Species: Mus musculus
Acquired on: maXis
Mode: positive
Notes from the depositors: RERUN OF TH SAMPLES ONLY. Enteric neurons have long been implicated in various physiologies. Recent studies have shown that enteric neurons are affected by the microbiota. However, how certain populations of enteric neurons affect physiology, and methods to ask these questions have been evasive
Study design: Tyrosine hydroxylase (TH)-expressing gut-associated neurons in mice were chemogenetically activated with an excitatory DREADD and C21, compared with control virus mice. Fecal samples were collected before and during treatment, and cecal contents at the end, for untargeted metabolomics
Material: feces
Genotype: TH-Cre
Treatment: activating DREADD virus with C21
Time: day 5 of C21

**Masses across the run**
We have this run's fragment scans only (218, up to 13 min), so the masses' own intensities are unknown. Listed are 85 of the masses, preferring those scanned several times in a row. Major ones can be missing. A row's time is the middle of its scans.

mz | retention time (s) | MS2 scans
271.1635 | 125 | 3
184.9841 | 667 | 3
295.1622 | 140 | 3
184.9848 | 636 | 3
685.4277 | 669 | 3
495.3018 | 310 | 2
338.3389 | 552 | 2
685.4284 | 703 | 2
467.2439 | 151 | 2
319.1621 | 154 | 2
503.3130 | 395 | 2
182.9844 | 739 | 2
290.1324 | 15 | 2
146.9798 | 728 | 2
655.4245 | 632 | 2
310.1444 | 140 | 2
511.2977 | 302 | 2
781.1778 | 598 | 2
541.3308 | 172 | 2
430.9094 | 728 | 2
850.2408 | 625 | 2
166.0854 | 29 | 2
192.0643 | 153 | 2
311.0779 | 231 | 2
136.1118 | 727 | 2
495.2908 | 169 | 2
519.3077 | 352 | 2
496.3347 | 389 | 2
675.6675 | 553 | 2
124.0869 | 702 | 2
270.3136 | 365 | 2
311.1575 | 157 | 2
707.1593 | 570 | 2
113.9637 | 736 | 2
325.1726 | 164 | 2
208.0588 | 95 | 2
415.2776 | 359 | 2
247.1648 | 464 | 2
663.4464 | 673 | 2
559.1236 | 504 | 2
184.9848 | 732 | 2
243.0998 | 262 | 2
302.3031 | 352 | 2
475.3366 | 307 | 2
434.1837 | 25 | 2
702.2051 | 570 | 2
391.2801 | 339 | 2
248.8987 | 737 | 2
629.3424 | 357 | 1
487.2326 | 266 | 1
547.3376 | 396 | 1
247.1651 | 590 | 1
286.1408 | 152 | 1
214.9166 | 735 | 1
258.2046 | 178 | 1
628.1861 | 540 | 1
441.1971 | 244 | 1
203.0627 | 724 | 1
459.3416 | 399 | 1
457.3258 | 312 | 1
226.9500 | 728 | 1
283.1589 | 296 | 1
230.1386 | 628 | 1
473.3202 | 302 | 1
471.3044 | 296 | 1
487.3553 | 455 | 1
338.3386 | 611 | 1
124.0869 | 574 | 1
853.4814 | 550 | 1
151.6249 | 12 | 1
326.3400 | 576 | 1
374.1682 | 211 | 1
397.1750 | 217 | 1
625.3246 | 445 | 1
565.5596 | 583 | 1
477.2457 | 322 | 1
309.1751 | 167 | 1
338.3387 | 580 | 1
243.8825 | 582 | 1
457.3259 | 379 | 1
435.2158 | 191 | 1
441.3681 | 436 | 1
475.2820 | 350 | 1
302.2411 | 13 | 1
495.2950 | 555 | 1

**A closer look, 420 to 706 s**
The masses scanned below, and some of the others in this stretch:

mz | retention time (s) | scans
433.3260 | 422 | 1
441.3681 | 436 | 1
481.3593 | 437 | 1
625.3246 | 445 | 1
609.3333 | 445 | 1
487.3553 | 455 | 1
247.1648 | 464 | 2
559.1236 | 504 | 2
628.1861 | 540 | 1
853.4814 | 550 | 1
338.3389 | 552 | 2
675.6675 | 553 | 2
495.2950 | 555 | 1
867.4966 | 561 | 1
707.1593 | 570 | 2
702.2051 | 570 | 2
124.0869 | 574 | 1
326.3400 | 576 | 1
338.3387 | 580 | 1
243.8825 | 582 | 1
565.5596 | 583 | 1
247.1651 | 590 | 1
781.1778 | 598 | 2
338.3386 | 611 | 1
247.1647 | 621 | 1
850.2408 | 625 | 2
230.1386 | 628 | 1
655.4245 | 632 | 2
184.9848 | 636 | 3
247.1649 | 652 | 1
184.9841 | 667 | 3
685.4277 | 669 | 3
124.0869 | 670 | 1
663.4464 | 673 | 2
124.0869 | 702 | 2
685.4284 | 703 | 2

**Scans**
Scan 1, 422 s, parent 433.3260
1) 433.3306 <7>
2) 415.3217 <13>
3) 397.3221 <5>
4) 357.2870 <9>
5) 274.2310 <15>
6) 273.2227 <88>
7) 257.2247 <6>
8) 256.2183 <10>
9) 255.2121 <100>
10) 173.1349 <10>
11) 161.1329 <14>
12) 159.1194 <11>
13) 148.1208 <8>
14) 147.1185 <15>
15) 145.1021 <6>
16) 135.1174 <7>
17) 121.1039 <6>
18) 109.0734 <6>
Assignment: Tentatively Barbourgenin, CC1C2C(CC3C4CCC5CC(O)CCC5(C)C4CCC32C)OC12CCC(CO)CO2 or a related isomer (C27H44O4, [M+H]+).
Annotated peaks: 433.3306 C27H45O4+ (precursor); 415.3217 C27H43O3+; 273.2227 C19H29O+; 255.2121 C19H27+; 173.1349 C13H17+; 161.1329 C12H17+; 159.1194 C12H15+; 147.1185 C11H15+; 145.1021 C11H13+; 135.1174 C10H15+; 121.1039 C9H13+

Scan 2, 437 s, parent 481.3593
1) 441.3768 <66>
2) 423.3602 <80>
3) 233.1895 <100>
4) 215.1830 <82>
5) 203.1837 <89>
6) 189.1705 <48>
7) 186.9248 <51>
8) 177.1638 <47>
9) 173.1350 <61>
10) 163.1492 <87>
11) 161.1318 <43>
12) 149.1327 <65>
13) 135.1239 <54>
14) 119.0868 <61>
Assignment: Ion C30H50NaO3+, likely [M+Na]+ of C30H50O3; structure open. A better scan would help confirm this.
Annotated peaks: 423.3602 C28H48NaO+; 215.1830 C16H23+; 203.1837 C15H23+; 173.1350 C13H17+; 119.0868 C9H11+

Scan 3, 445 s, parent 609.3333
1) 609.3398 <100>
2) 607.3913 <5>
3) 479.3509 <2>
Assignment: The ion is C34H50NaO8+. Another ion of the same compound would help confirm this.

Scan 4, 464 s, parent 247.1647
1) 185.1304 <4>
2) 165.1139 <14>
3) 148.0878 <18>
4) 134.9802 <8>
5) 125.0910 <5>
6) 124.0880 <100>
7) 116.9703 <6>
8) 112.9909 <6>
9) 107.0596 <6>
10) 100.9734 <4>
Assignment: Tentative composition C12H19N6+.
Annotated peaks: 165.1139 C8H13N4+; 148.0878 C8H10N3+; 124.0880 C6H10N3+; 107.0596 C6H7N2+

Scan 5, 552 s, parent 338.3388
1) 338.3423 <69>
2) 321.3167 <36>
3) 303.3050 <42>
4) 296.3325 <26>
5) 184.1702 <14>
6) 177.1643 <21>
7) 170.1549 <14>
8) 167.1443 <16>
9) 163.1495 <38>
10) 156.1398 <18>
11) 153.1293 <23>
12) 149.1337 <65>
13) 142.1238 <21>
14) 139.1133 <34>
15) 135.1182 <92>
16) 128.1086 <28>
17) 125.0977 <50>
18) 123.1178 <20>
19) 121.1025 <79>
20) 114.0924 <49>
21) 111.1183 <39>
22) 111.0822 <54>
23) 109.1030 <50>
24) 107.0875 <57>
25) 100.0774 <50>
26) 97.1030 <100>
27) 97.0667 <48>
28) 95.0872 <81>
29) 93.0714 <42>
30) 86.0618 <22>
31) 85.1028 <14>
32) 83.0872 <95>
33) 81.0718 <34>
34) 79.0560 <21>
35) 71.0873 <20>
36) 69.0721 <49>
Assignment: Ion C22H44NO+, likely [M+H]+ of C22H43NO; structure open.
Annotated peaks: 338.3423 C22H44NO+ (precursor); 321.3167 C22H41O+; 303.3050 C22H39+; 296.3325 C20H42N+; 184.1702 C11H22NO+; 177.1643 C13H21+; 170.1549 C10H20NO+; 167.1443 C11H19O+; 163.1495 C12H19+; 156.1398 C9H18NO+; 153.1293 C10H17O+; 149.1337 C11H17+; 142.1238 C8H16NO+; 139.1133 C9H15O+; 135.1182 C10H15+; 128.1086 C7H14NO+; 125.0977 C8H13O+; 123.1178 C9H15+; 121.1025 C9H13+; 114.0924 C6H12NO+; 111.1183 C8H15+; 111.0822 C7H11O+; 109.1030 C8H13+; 107.0875 C8H11+; 100.0774 C5H10NO+; 97.1030 C7H13+; 97.0667 C6H9O+; 95.0872 C7H11+; 93.0714 C7H9+; 86.0618 C4H8NO+; 85.1028 C6H13+; 83.0872 C6H11+; 81.0718 C6H9+; 79.0560 C6H7+; 71.0873 C5H11+; 69.0721 C5H9+

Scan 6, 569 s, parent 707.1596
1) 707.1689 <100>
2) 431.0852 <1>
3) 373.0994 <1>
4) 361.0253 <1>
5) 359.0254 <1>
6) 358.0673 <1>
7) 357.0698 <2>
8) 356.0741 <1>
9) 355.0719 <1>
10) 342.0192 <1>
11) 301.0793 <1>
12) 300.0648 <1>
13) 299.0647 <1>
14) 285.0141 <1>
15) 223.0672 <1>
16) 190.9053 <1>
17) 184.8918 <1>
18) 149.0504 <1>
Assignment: Likely siloxane background ion. A better scan would help confirm this.

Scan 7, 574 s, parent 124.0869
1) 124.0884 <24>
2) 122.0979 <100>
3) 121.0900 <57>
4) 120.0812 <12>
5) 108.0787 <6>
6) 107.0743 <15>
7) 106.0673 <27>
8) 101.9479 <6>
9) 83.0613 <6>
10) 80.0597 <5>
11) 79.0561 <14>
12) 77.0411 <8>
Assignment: Tentative composition C6H10N3+. The call may need more than this one scan. Much of the strong signal is not assigned to this ion.

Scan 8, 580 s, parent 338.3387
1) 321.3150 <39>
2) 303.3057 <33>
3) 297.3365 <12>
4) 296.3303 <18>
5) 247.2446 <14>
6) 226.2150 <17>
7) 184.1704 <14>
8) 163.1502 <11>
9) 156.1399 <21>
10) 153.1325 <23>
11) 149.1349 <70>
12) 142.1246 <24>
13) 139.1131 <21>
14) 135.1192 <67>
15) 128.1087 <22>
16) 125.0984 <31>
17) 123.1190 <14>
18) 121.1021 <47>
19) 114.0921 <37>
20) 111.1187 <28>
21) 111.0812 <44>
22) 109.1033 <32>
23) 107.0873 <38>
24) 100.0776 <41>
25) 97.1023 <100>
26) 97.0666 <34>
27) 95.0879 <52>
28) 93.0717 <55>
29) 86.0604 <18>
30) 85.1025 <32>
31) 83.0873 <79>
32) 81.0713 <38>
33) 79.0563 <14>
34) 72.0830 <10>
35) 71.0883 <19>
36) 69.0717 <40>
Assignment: Ion C22H44NO+, likely [M+H]+ of C22H43NO; structure open.
Annotated peaks: 321.3150 C22H41O+; 303.3057 C22H39+; 184.1704 C11H22NO+; 163.1502 C12H19+; 156.1399 C9H18NO+; 149.1349 C11H17+; 142.1246 C8H16NO+; 139.1131 C9H15O+; 135.1192 C10H15+; 128.1087 C7H14NO+; 125.0984 C8H13O+; 123.1190 C9H15+; 121.1021 C9H13+; 114.0921 C6H12NO+; 111.1187 C8H15+; 111.0812 C7H11O+; 109.1033 C8H13+; 107.0873 C8H11+; 100.0776 C5H10NO+; 97.1023 C7H13+; 97.0666 C6H9O+; 95.0879 C7H11+; 93.0717 C7H9+; 86.0604 C4H8NO+; 85.1025 C6H13+; 83.0873 C6H11+; 81.0713 C6H9+; 79.0563 C6H7+; 72.0830 C4H10N+; 69.0717 C5H9+

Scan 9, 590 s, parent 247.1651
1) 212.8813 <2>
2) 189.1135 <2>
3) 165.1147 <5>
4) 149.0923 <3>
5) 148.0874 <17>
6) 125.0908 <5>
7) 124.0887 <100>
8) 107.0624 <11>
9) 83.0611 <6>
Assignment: Tentative composition C12H19N6+.
Annotated peaks: 165.1147 C8H13N4+; 148.0874 C8H10N3+; 124.0887 C6H10N3+; 107.0624 C6H7N2+; 83.0611 C4H7N2+

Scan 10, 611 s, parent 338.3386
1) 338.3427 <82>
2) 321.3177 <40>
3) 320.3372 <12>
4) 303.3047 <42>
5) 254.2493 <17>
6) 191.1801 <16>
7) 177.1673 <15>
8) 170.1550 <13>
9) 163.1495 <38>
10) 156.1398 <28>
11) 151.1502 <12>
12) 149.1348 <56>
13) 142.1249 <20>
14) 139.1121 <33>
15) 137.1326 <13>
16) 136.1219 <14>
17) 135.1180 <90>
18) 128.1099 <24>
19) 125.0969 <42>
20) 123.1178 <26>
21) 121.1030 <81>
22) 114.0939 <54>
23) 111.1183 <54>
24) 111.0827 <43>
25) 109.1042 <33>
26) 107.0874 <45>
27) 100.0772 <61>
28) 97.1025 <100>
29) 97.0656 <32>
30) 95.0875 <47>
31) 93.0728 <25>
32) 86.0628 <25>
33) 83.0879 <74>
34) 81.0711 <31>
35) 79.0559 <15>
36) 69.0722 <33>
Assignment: Tentative composition C22H44NO+.
Annotated peaks: 338.3427 C22H44NO+ (precursor); 321.3177 C22H41O+; 320.3372 C22H42N+; 303.3047 C22H39+; 254.2493 C16H32NO+; 177.1673 C13H21+; 170.1550 C10H20NO+; 163.1495 C12H19+; 156.1398 C9H18NO+; 151.1502 C11H19+; 149.1348 C11H17+; 142.1249 C8H16NO+; 139.1121 C9H15O+; 137.1326 C10H17+; 135.1180 C10H15+; 128.1099 C7H14NO+; 125.0969 C8H13O+; 123.1178 C9H15+; 121.1030 C9H13+; 114.0939 C6H12NO+; 111.1183 C8H15+; 111.0827 C7H11O+; 107.0874 C8H11+; 100.0772 C5H10NO+; 97.1025 C7H13+; 97.0656 C6H9O+; 95.0875 C7H11+; 83.0879 C6H11+; 81.0711 C6H9+; 79.0559 C6H7+; 69.0722 C5H9+

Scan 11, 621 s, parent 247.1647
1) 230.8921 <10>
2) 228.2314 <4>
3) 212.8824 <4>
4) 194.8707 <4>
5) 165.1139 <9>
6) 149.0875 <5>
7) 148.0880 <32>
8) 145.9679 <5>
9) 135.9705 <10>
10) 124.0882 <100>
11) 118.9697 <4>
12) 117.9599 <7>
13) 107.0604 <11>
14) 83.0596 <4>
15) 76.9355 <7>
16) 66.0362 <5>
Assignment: Tentative composition C12H19N6+.
Annotated peaks: 165.1139 C8H13N4+; 148.0880 C8H10N3+; 124.0882 C6H10N3+; 107.0604 C6H7N2+; 83.0596 C4H7N2+; 66.0362 C4H4N+

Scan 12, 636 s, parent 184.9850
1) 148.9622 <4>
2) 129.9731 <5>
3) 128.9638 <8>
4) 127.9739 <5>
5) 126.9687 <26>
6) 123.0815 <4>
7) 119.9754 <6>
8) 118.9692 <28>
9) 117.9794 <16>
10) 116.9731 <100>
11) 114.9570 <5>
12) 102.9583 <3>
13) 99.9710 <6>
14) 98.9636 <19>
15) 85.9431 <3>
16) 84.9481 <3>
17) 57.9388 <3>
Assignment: Likely inorganic or metal-containing ion.

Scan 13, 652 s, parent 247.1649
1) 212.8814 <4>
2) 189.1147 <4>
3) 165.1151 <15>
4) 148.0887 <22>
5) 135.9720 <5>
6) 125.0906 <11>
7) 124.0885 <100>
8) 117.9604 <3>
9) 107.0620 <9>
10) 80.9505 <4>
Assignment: Tentative composition C12H19N6+.
Annotated peaks: 165.1151 C8H13N4+; 148.0887 C8H10N3+; 124.0885 C6H10N3+; 107.0620 C6H7N2+

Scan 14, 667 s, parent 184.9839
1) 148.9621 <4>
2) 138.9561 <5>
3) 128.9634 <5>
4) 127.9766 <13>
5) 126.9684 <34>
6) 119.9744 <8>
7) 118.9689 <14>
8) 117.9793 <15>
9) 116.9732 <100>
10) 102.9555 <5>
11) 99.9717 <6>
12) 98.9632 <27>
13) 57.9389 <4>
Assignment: Likely inorganic or metal-containing ion.

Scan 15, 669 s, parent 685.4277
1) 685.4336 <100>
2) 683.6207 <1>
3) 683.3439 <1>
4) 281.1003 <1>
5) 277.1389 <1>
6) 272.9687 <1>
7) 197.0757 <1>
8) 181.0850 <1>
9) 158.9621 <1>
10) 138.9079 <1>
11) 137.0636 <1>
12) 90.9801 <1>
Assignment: Tentative composition C42H63NaO4P+. Another ion of the same compound would help confirm this.

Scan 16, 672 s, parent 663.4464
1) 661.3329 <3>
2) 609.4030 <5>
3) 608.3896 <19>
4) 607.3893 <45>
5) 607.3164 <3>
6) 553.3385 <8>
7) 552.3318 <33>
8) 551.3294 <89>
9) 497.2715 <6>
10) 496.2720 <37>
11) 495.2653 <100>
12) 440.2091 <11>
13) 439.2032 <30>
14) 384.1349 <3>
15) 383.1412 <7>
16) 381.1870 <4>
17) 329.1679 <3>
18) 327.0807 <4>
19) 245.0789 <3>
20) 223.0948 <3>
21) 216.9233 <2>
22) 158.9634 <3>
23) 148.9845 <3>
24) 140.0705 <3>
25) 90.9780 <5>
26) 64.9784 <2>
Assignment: [M+H]+ of C42H63O4P, probably Tris(2,4-di-tert-butylphenyl)phosphate, CC(C)(C)c1ccc(OP(=O)(Oc2ccc(C(C)(C)C)cc2C(C)(C)C)Oc2ccc(C(C)(C)C)cc2C(C)(C)C)c(C(C)(C)C)c1. Likely class: Organic phosphoric acids and derivatives.
Candidates for C42H63O4P [M+H]+, with the chance of each: Tris(2,4-di-tert-butylphenyl)phosphate, CC(C)(C)c1ccc(OP(=O)(Oc2ccc(C(C)(C)C)cc2C(C)(C)C)Oc2ccc(C(C)(C)C)cc2C(C)(C)C)c(C(C)(C)C)c1, p=84%; not listed, p=16%
Annotated peaks: 551.3294 C34H48O4P+; 495.2653 C30H40O4P+; 439.2032 C26H32O4P+; 383.1412 C22H24O4P+

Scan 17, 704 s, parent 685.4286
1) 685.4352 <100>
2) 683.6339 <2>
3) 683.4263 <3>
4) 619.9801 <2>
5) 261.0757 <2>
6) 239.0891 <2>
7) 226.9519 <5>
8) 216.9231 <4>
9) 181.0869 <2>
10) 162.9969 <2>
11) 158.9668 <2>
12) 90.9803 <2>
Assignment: Likely siloxane background ion. A better scan would help confirm this.

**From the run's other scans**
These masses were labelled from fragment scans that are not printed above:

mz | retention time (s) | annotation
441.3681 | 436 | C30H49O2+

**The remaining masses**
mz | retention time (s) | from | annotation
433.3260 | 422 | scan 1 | tentatively Barbourgenin or an isomer, C27H44O4 [M+H]+
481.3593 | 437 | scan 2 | probably C30H50O3 [M+Na]+
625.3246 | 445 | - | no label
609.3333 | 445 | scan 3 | probably C34H50NaO8+
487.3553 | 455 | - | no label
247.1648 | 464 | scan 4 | tentatively C12H19N6+
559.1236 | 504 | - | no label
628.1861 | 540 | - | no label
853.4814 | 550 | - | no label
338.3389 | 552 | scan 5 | probably C22H43NO [M+H]+
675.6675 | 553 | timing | probably [2M+H]+ of the molecule that gives 338.3389 (C22H43NO)
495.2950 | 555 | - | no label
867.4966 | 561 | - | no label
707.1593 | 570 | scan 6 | probably a siloxane background ion
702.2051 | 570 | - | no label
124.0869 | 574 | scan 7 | tentatively C6H10N3+ (the spectrum may be mixed)
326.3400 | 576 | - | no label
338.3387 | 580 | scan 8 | probably C22H43NO [M+H]+
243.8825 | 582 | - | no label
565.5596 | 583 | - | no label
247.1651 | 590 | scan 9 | tentatively C12H19N6+
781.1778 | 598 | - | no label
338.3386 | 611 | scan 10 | tentatively C22H44NO+
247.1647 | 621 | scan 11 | tentatively C12H19N6+
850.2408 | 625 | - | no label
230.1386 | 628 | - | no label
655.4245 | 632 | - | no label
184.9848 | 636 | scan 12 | probably an inorganic or metal-containing ion
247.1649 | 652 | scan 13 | tentatively C12H19N6+
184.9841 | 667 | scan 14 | probably an inorganic or metal-containing ion
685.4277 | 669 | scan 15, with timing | probably [M+Na]+ of the molecule that gives 663.4464 (likely Tris(2,4-di-tert-butylphenyl)phosphate), usually a lab contaminant
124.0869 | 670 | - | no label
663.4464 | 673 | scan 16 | likely Tris(2,4-di-tert-butylphenyl)phosphate, C42H63O4P [M+H]+, usually a lab contaminant
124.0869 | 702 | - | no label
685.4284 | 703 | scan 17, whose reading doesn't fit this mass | no label

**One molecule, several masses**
- At 552 s, 2 masses probably come from one molecule, C22H43NO: 338.3389 [M+H]+ and 675.6675 [2M+H]+.
- At 673 s, 2 masses probably come from one molecule, likely Tris(2,4-di-tert-butylphenyl)phosphate (C42H63O4P), usually a lab contaminant: 663.4464 [M+H]+ and 685.4277 [M+Na]+.